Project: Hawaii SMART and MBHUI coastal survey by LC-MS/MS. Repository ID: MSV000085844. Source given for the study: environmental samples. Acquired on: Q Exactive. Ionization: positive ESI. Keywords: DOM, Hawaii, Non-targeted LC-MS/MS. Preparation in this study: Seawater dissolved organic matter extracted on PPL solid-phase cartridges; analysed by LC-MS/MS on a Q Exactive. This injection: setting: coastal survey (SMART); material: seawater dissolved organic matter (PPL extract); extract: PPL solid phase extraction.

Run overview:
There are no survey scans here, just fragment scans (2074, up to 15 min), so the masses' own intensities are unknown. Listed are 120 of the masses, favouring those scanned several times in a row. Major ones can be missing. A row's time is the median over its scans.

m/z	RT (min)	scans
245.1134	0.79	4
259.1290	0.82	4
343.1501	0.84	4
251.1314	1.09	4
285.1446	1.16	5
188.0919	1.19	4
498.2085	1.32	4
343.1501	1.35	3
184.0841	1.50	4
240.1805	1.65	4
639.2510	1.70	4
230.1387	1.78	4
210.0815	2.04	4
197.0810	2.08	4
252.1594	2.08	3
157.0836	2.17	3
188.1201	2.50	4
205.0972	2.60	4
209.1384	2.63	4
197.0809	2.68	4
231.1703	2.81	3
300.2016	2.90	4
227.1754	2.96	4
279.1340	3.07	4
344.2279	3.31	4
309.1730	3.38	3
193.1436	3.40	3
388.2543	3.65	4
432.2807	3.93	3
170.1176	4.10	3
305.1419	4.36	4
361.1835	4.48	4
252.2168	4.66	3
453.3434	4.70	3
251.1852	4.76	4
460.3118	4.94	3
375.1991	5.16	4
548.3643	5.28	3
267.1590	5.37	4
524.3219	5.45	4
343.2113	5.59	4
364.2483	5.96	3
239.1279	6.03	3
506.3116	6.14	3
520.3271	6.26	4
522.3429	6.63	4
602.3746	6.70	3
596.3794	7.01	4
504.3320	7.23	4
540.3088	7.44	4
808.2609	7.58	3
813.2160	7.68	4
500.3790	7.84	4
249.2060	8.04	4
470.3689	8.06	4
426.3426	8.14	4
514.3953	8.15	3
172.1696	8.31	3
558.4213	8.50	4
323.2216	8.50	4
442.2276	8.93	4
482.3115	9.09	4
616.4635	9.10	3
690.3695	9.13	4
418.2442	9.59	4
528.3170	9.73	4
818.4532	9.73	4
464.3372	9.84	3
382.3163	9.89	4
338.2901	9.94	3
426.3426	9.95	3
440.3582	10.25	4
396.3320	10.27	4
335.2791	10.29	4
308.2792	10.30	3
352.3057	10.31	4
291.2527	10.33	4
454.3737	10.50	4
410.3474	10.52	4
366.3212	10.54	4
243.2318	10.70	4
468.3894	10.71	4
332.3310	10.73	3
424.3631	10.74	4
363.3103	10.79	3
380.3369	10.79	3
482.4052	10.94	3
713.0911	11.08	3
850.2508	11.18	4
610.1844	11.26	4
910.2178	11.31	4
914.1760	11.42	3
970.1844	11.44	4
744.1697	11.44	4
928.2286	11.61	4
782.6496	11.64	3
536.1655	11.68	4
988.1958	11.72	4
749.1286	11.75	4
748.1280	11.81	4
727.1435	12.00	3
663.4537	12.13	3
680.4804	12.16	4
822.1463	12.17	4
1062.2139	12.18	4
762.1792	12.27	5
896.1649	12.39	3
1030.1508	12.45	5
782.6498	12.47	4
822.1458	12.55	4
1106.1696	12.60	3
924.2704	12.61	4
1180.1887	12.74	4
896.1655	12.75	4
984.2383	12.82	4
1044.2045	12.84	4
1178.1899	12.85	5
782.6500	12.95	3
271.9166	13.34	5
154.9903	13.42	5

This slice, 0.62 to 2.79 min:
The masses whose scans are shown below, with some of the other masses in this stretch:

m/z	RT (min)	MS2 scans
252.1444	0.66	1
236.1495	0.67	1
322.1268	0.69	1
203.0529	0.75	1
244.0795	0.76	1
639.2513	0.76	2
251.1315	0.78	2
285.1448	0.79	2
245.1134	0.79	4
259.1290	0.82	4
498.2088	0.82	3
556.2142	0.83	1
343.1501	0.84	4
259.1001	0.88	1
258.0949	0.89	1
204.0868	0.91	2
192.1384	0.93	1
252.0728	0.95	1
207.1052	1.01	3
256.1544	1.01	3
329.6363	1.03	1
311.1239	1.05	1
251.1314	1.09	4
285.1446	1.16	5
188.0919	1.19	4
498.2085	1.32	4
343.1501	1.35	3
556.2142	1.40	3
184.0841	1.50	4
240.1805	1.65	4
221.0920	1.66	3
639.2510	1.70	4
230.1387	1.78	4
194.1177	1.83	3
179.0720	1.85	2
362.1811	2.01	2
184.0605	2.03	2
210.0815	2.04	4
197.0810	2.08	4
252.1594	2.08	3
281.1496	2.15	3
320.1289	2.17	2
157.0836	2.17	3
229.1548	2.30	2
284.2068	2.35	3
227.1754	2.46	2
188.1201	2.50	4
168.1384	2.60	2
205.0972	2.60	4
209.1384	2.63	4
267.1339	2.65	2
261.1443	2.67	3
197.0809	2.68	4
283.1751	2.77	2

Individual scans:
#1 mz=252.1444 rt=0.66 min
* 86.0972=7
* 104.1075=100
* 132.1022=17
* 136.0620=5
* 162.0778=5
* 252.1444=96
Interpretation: Ion C10H22NO6+, likely [M]+ of C10H22NO6; structure open.
Assigned peaks: 252.1444: precursor | 132.1022: C6H14NO2+ | 104.1075: C5H14NO+ | 86.0972: C5H12N+
Possible structures for C10H22NO6 [M]+ (probability): C[N+](C)(C)CCOC(=O)C(O)C(O)C(O)CO (in silico) (0.20) | not listed (0.80)

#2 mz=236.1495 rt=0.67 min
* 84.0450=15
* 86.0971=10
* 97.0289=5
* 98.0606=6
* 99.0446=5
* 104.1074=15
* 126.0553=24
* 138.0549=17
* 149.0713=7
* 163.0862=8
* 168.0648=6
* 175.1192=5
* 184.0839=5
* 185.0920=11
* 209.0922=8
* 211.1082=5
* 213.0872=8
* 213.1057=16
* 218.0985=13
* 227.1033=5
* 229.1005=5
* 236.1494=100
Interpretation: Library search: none. Formula: undetermined. Losses from the precursor: C5H8O4 to 104.1074. By mass alone: 104.1074 C5H14NO+, 86.0971 C5H12N+. Often a marker: 104.1074 (choline), 86.0971 (leucine or isoleucine immonium); isomers are possible.

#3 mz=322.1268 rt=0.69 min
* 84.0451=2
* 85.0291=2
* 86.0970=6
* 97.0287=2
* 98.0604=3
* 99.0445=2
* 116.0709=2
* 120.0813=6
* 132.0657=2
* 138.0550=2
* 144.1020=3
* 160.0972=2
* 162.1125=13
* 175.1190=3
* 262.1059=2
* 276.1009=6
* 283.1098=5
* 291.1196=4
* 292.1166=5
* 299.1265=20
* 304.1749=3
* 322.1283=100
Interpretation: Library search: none. Formula: undetermined. Losses from the precursor: CH2O to 292.1166, C2H4O2 to 262.1059. By mass alone: 162.1125 C7H16NO3+, 160.0972 C7H14NO3+, 144.1020 C7H14NO2+, 138.0550 C7H8NO2+, 132.0657 C5H10NO3+, 120.0813 C8H10N+, 116.0709 C5H10NO2+, 99.0445 C5H7O2+, 98.0604 C5H8NO+, 97.0287 C5H5O2+, 86.0970 C5H12N+, 84.0451 C4H6NO+. Often a marker: 120.0813 (phenylalanine immonium), 86.0970 (leucine or isoleucine immonium); isomers are possible.

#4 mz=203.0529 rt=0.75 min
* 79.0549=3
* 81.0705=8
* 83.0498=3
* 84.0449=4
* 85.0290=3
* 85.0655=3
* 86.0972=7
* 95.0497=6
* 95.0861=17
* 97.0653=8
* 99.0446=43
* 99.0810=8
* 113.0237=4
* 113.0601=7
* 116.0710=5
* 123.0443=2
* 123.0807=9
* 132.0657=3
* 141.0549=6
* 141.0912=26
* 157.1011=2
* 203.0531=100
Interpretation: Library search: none. Formula: undetermined. By mass alone: 84.0449 C4H6NO+, 79.0549 C6H7+.

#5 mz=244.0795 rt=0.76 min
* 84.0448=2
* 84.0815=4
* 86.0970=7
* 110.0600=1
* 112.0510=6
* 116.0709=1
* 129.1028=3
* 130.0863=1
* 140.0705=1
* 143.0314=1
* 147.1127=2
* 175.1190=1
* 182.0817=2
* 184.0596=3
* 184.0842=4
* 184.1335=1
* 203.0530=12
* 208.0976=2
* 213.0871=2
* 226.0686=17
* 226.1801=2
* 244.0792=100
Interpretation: Ion formula probably C8H15NNaO6+. A better scan would help confirm this.
Assigned peaks: 244.0792: precursor | 226.0686: C8H13NNaO5+ | 203.0530: C6H12NaO6+ | 143.0314: C4H8NaO4+ | 140.0705: C7H10NO2+ | 130.0863: C6H12NO2+ | 116.0709: C5H10NO2+ | 110.0600: C6H8NO+ | 86.0970: C5H12N+ | 84.0815: C5H10N+ | 84.0448: C4H6NO+

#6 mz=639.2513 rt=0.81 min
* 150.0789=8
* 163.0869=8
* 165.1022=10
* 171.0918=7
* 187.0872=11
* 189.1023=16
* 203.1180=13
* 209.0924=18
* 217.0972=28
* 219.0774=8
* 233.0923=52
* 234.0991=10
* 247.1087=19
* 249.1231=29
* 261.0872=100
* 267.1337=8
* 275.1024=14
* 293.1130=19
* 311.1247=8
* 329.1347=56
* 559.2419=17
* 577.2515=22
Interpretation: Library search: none. Formula: undetermined. By mass alone: 171.0918 C11H11N2+, 165.1022 C9H13N2O+.

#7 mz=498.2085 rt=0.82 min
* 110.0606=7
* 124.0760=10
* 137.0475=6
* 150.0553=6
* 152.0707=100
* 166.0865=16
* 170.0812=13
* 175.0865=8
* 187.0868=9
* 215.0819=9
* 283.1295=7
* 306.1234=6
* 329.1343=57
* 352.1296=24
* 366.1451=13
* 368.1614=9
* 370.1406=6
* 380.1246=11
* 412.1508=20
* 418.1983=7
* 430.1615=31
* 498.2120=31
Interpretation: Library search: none. Tentative formulas, best first: C22H32N3O10+ 0.80. If right, neutral C22H31N3O10, [M+H]+. Under C22H32N3O10+: peaks explained: 430.1615 C21H24N3O7+, 418.1983 C21H28N3O6+, 412.1508 C21H22N3O6+, 380.1246 C20H18N3O5+, 370.1406 C19H20N3O5+, 368.1614 C20H22N3O4+, 366.1451 C20H20N3O4+, 352.1296 C19H18N3O4+, 329.1343 C14H21N2O7+, 283.1295 C13H19N2O5+, 215.0819 C12H11N2O2+, 187.0868 C11H11N2O+, 175.0865 C10H11N2O+, 170.0812 C8H12NO3+, 166.0865 C9H12NO2+, 152.0707 C8H10NO2+, 150.0553 C8H8NO2+, 124.0760 C7H10NO+, 110.0606 C6H8NO+.

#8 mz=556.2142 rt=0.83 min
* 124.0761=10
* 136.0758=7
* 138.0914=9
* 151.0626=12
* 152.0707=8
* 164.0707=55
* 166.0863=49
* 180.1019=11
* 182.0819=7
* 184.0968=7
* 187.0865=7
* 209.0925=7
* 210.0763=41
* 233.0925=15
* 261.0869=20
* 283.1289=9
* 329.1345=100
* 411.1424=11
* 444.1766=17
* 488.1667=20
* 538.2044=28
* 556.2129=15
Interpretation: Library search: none. Tentative formulas, best first: C24H34N3O12+ 0.27. Losses from the precursor: H2O to 538.2044. By mass alone: 152.0707 C8H10NO2+, 138.0914 C8H12NO+, 136.0758 C8H10NO+, 124.0761 C7H10NO+.

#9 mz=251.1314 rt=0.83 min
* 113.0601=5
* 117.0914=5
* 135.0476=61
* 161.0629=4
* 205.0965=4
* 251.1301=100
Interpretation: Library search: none. Tentative formulas, best first: C11H23O4S+ 0.65. If right, neutral C11H22O4S, [M+H]+. Under C11H23O4S+: peaks explained: 161.0629 C7H13O2S+, 135.0476 C5H11O2S+, 117.0914 C6H13O2+, 113.0601 C6H9O2+.

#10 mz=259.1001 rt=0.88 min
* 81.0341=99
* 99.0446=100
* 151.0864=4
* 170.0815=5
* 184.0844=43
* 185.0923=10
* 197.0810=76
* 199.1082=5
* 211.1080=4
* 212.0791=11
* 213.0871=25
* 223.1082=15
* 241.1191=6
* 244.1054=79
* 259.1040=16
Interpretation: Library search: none. Formula: undetermined. By mass alone: 99.0446 C5H7O2+, 81.0341 C5H5O+.

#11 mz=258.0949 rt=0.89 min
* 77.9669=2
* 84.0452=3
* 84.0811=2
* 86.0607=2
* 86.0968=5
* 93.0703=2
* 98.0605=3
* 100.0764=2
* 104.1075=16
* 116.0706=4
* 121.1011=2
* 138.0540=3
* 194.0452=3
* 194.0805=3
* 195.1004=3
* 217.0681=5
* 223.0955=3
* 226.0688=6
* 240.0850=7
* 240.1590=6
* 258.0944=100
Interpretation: Ion formula probably C9H17NNaO6+.
Assigned peaks: 258.0944: precursor | 240.0850: C9H15NNaO5+ | 226.0688: C8H13NNaO5+ | 217.0681: C7H14NaO6+ | 121.1011: C9H13+ | 116.0706: C5H10NO2+ | 104.1075: C5H14NO+ | 100.0764: C5H10NO+ | 98.0605: C5H8NO+ | 93.0703: C7H9+ | 86.0968: C5H12N+ | 86.0607: C4H8NO+ | 84.0811: C5H10N+ | 84.0452: C4H6NO+
Possible structures for C9H17NO6 [M+Na]+ (probability): Methyl 2-acetamido-2-deoxy-glucopyranoside, COC1OC(CO)C(O)C(O)C1NC(C)=O (0.27) | COC1C(O)C(CO)OC(O)C1NC(C)=O (0.04) | not listed (0.69)

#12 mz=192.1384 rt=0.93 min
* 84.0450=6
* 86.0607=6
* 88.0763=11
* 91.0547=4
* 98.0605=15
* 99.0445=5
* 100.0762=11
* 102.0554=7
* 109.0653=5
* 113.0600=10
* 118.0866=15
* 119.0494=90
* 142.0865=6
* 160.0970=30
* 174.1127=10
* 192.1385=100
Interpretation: [M+H]+ of C12H17NO; a weak lead is DEET, CCN(CC)C(=O)c1cccc(C)c1 or something close to it.
Assigned peaks: 192.1385: precursor | 119.0494: C8H7O+ | 109.0653: C7H9O+ | 100.0762: C5H10NO+ | 98.0605: C5H8NO+ | 91.0547: C7H7+ | 88.0763: C4H10NO+ | 86.0607: C4H8NO+ | 84.0450: C4H6NO+
Possible structures for C12H17NO [M+H]+ (probability): DEET, CCN(CC)C(=O)c1cccc(C)c1 (0.13) | not listed (0.87)

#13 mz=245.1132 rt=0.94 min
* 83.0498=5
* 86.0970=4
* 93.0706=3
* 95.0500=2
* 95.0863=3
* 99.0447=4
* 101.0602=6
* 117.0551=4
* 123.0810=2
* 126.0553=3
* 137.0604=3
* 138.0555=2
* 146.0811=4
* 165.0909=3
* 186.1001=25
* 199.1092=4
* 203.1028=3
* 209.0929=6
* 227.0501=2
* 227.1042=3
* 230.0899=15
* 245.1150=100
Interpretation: [M+H]+ of C10H16N2O5, probably palythine, COC1C(=N)CC(O)(CO)CC1=NCC(=O)O.
Assigned peaks: 245.1150: precursor | 230.0899: C9H14N2O5+• | 209.0929: C10H13N2O3+ | 203.1028: C8H15N2O4+ | 146.0811: C6H12NO3+ | 138.0555: C7H8NO2+ | 137.0604: C8H9O2+ | 126.0553: C6H8NO2+ | 123.0810: C8H11O+ | 117.0551: C5H9O3+ | 101.0602: C5H9O2+ | 99.0447: C5H7O2+ | 95.0863: C7H11+ | 95.0500: C6H7O+ | 93.0706: C7H9+ | 86.0970: C5H12N+ | 83.0498: C5H7O+
Possible structures for C10H16N2O5 [M+H]+ (probability): palythine, COC1C(=N)CC(O)(CO)CC1=NCC(=O)O (0.75) | 5,6-dihydrothymidine, CC1CN(C2CC(O)C(CO)O2)C(=O)N=C1O (0.10) | not listed (0.15)

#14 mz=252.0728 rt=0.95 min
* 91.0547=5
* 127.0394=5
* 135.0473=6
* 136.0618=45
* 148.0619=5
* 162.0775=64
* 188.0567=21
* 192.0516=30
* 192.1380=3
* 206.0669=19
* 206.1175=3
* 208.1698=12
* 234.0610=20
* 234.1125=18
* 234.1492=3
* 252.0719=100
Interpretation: [M+H]+ of C9H9N5O4, probably 2-(9H-purin-6-ylamino)butanedioic acid, O=C(O)CC(Nc1ncnc2[nH]cnc12)C(=O)O. Likely class: Carboxylic acids and derivatives.
Assigned peaks: 252.0719: precursor | 206.0669: C8H8N5O2+ | 192.0516: C7H6N5O2+ | 188.0567: C8H6N5O+ | 162.0775: C7H8N5+ | 148.0619: C6H6N5+ | 136.0618: C5H6N5+ protonated adenine | 127.0394: C6H7O3+
Possible structures for C9H9N5O4 [M+H]+ (probability): 2-(9H-purin-6-ylamino)butanedioic acid, O=C(O)CC(Nc1ncnc2[nH]cnc12)C(=O)O (0.71) | not listed (0.29)

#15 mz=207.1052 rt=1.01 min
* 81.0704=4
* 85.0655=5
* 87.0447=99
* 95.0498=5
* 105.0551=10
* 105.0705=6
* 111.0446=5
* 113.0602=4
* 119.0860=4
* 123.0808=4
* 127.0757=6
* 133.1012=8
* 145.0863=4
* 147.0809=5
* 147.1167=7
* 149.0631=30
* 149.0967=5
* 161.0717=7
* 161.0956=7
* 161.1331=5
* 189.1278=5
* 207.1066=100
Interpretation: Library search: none. Tentative formulas, best first: C9H19O3S+ 0.83. If right, neutral C9H18O3S, [M+H]+. Under C9H19O3S+: fragments: 149.0631 C6H13O2S+, 145.0863 C7H13O3+, 127.0757 C7H11O2+, 123.0808 C8H11O+, 119.0860 C9H11+, 113.0602 C6H9O2+, 111.0446 C6H7O2+, 105.0705 C8H9+, 105.0551 C4H9O3+, 95.0498 C6H7O+, 87.0447 C4H7O2+, 85.0655 C5H9O+, 81.0704 C6H9+.

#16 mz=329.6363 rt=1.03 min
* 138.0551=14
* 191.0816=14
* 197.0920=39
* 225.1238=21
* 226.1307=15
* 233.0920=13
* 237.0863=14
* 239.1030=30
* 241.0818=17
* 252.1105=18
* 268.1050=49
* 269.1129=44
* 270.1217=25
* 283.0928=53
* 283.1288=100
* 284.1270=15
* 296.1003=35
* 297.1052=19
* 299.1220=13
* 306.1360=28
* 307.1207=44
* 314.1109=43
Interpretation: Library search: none. Formula: undetermined.

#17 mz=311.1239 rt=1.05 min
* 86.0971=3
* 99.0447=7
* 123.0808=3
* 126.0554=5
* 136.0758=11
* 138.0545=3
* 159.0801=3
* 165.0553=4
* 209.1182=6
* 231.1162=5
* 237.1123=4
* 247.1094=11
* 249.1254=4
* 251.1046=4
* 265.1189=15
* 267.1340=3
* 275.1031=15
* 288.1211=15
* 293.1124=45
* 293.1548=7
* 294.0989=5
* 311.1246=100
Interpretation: Ion C14H19N2O6+, likely [M+H]+ of C14H18N2O6; structure open.

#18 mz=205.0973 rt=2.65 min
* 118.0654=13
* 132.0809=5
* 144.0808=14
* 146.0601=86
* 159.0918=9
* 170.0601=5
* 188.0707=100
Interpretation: Level 2: Tryptophan | C11H12N2O2 | [M+H]+ | NC(Cc1c[nH]c2ccccc12)C(=O)O The isomer O=C(O)CNCc1c[nH]c2ccccc12 fits about as well. (Indoles and derivatives).
Assigned peaks: 188.0707: C11H10NO2+ | 170.0601: C11H8NO+ | 159.0918: C10H11N2+ | 146.0601: C9H8NO+ | 144.0808: C10H10N+ | 132.0809: C9H10N+ | 118.0654: C8H8N+

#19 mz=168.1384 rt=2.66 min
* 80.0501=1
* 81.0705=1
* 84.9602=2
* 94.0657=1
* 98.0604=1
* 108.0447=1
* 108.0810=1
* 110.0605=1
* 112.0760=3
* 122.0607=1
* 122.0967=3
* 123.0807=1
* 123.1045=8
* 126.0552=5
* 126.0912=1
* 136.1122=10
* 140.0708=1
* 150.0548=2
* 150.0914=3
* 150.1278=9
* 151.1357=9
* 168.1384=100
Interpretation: The ion is C10H18NO+.
Assigned peaks: 168.1384: precursor | 150.1278: C10H16N+ | 136.1122: C9H14N+ | 126.0912: C7H12NO+ | 123.0807: C8H11O+ | 122.0967: C8H12N+ | 112.0760: C6H10NO+ | 110.0605: C6H8NO+ | 108.0810: C7H10N+ | 98.0604: C5H8NO+ | 94.0657: C6H8N+ | 81.0705: C6H9+ | 80.0501: C5H6N+

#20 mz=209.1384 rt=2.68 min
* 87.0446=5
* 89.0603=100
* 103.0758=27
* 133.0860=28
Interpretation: Ion C9H21O5+, likely [M+H]+ of C9H20O5; structure open. Likely class: Organooxygen compounds.
Assigned peaks: 133.0860: C6H13O3+ | 103.0758: C5H11O2+ | 89.0603: C4H9O2+ | 87.0446: C4H7O2+

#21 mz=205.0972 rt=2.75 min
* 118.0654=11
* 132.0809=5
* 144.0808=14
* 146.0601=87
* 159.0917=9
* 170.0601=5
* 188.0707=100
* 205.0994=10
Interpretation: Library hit: Tryptophan; C11H12N2O2; [M+H]+; NC(Cc1c[nH]c2ccccc12)C(=O)O. The isomer O=C(O)CNCc1c[nH]c2ccccc12 fits about as well.
Assigned peaks: 205.0994: precursor | 188.0707: C11H10NO2+ | 170.0601: C11H8NO+ | 159.0917: C10H11N2+ | 146.0601: C9H8NO+ | 144.0808: C10H10N+ | 132.0809: C9H10N+ | 118.0654: C8H8N+

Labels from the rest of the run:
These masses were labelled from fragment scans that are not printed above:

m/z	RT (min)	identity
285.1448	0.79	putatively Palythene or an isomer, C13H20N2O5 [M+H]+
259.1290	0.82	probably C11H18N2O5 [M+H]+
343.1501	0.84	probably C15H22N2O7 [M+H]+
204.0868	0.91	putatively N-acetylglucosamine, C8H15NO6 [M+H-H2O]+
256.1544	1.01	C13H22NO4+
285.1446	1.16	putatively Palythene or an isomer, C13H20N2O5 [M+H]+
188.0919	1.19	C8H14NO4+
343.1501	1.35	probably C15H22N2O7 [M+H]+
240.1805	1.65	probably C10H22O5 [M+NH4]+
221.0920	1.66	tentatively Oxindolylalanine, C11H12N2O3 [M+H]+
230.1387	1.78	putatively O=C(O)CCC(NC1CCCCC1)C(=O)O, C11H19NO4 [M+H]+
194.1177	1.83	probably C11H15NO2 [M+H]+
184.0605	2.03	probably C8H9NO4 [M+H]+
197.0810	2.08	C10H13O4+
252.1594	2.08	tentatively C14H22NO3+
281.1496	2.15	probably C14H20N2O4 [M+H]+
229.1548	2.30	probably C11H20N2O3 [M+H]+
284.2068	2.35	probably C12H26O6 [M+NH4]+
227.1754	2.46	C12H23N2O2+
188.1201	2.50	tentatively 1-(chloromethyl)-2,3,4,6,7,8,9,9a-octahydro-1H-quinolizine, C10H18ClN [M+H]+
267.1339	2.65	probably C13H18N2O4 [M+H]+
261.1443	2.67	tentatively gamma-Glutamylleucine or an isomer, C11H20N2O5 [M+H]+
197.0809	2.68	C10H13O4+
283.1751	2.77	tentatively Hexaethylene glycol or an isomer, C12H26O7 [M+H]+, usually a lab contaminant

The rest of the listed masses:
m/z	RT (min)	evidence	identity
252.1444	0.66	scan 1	probably C10H22NO6 [M]+
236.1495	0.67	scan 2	unlabelled
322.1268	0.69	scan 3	unlabelled
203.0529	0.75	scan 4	unlabelled
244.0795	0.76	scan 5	tentatively C8H15NNaO6+
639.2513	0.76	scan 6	unlabelled
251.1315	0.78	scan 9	unlabelled
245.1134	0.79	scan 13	likely palythine, C10H16N2O5 [M+H]+
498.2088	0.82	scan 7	unlabelled
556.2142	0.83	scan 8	unlabelled
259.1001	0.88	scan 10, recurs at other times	unlabelled (perhaps background, or a peak's tail)
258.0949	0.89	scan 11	tentatively C9H17NNaO6+
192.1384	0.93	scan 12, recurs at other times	tentatively DEET or an isomer, C12H17NO [M+H]+ (perhaps background, or a peak's tail)
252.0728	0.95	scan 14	likely 2-(9H-purin-6-ylamino)butanedioic acid, C9H9N5O4 [M+H]+
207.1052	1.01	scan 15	unlabelled
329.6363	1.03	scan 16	unlabelled
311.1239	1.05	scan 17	probably C14H18N2O6 [M+H]+
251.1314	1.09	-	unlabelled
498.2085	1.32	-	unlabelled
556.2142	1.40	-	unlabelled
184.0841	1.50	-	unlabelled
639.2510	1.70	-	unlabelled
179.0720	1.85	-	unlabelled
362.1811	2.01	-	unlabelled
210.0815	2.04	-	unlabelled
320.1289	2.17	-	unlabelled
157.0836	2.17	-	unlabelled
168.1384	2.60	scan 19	C10H18NO+
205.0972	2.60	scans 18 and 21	putatively Tryptophan or an isomer, C11H12N2O2 [M+H]+
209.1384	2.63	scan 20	probably C9H20O5 [M+H]+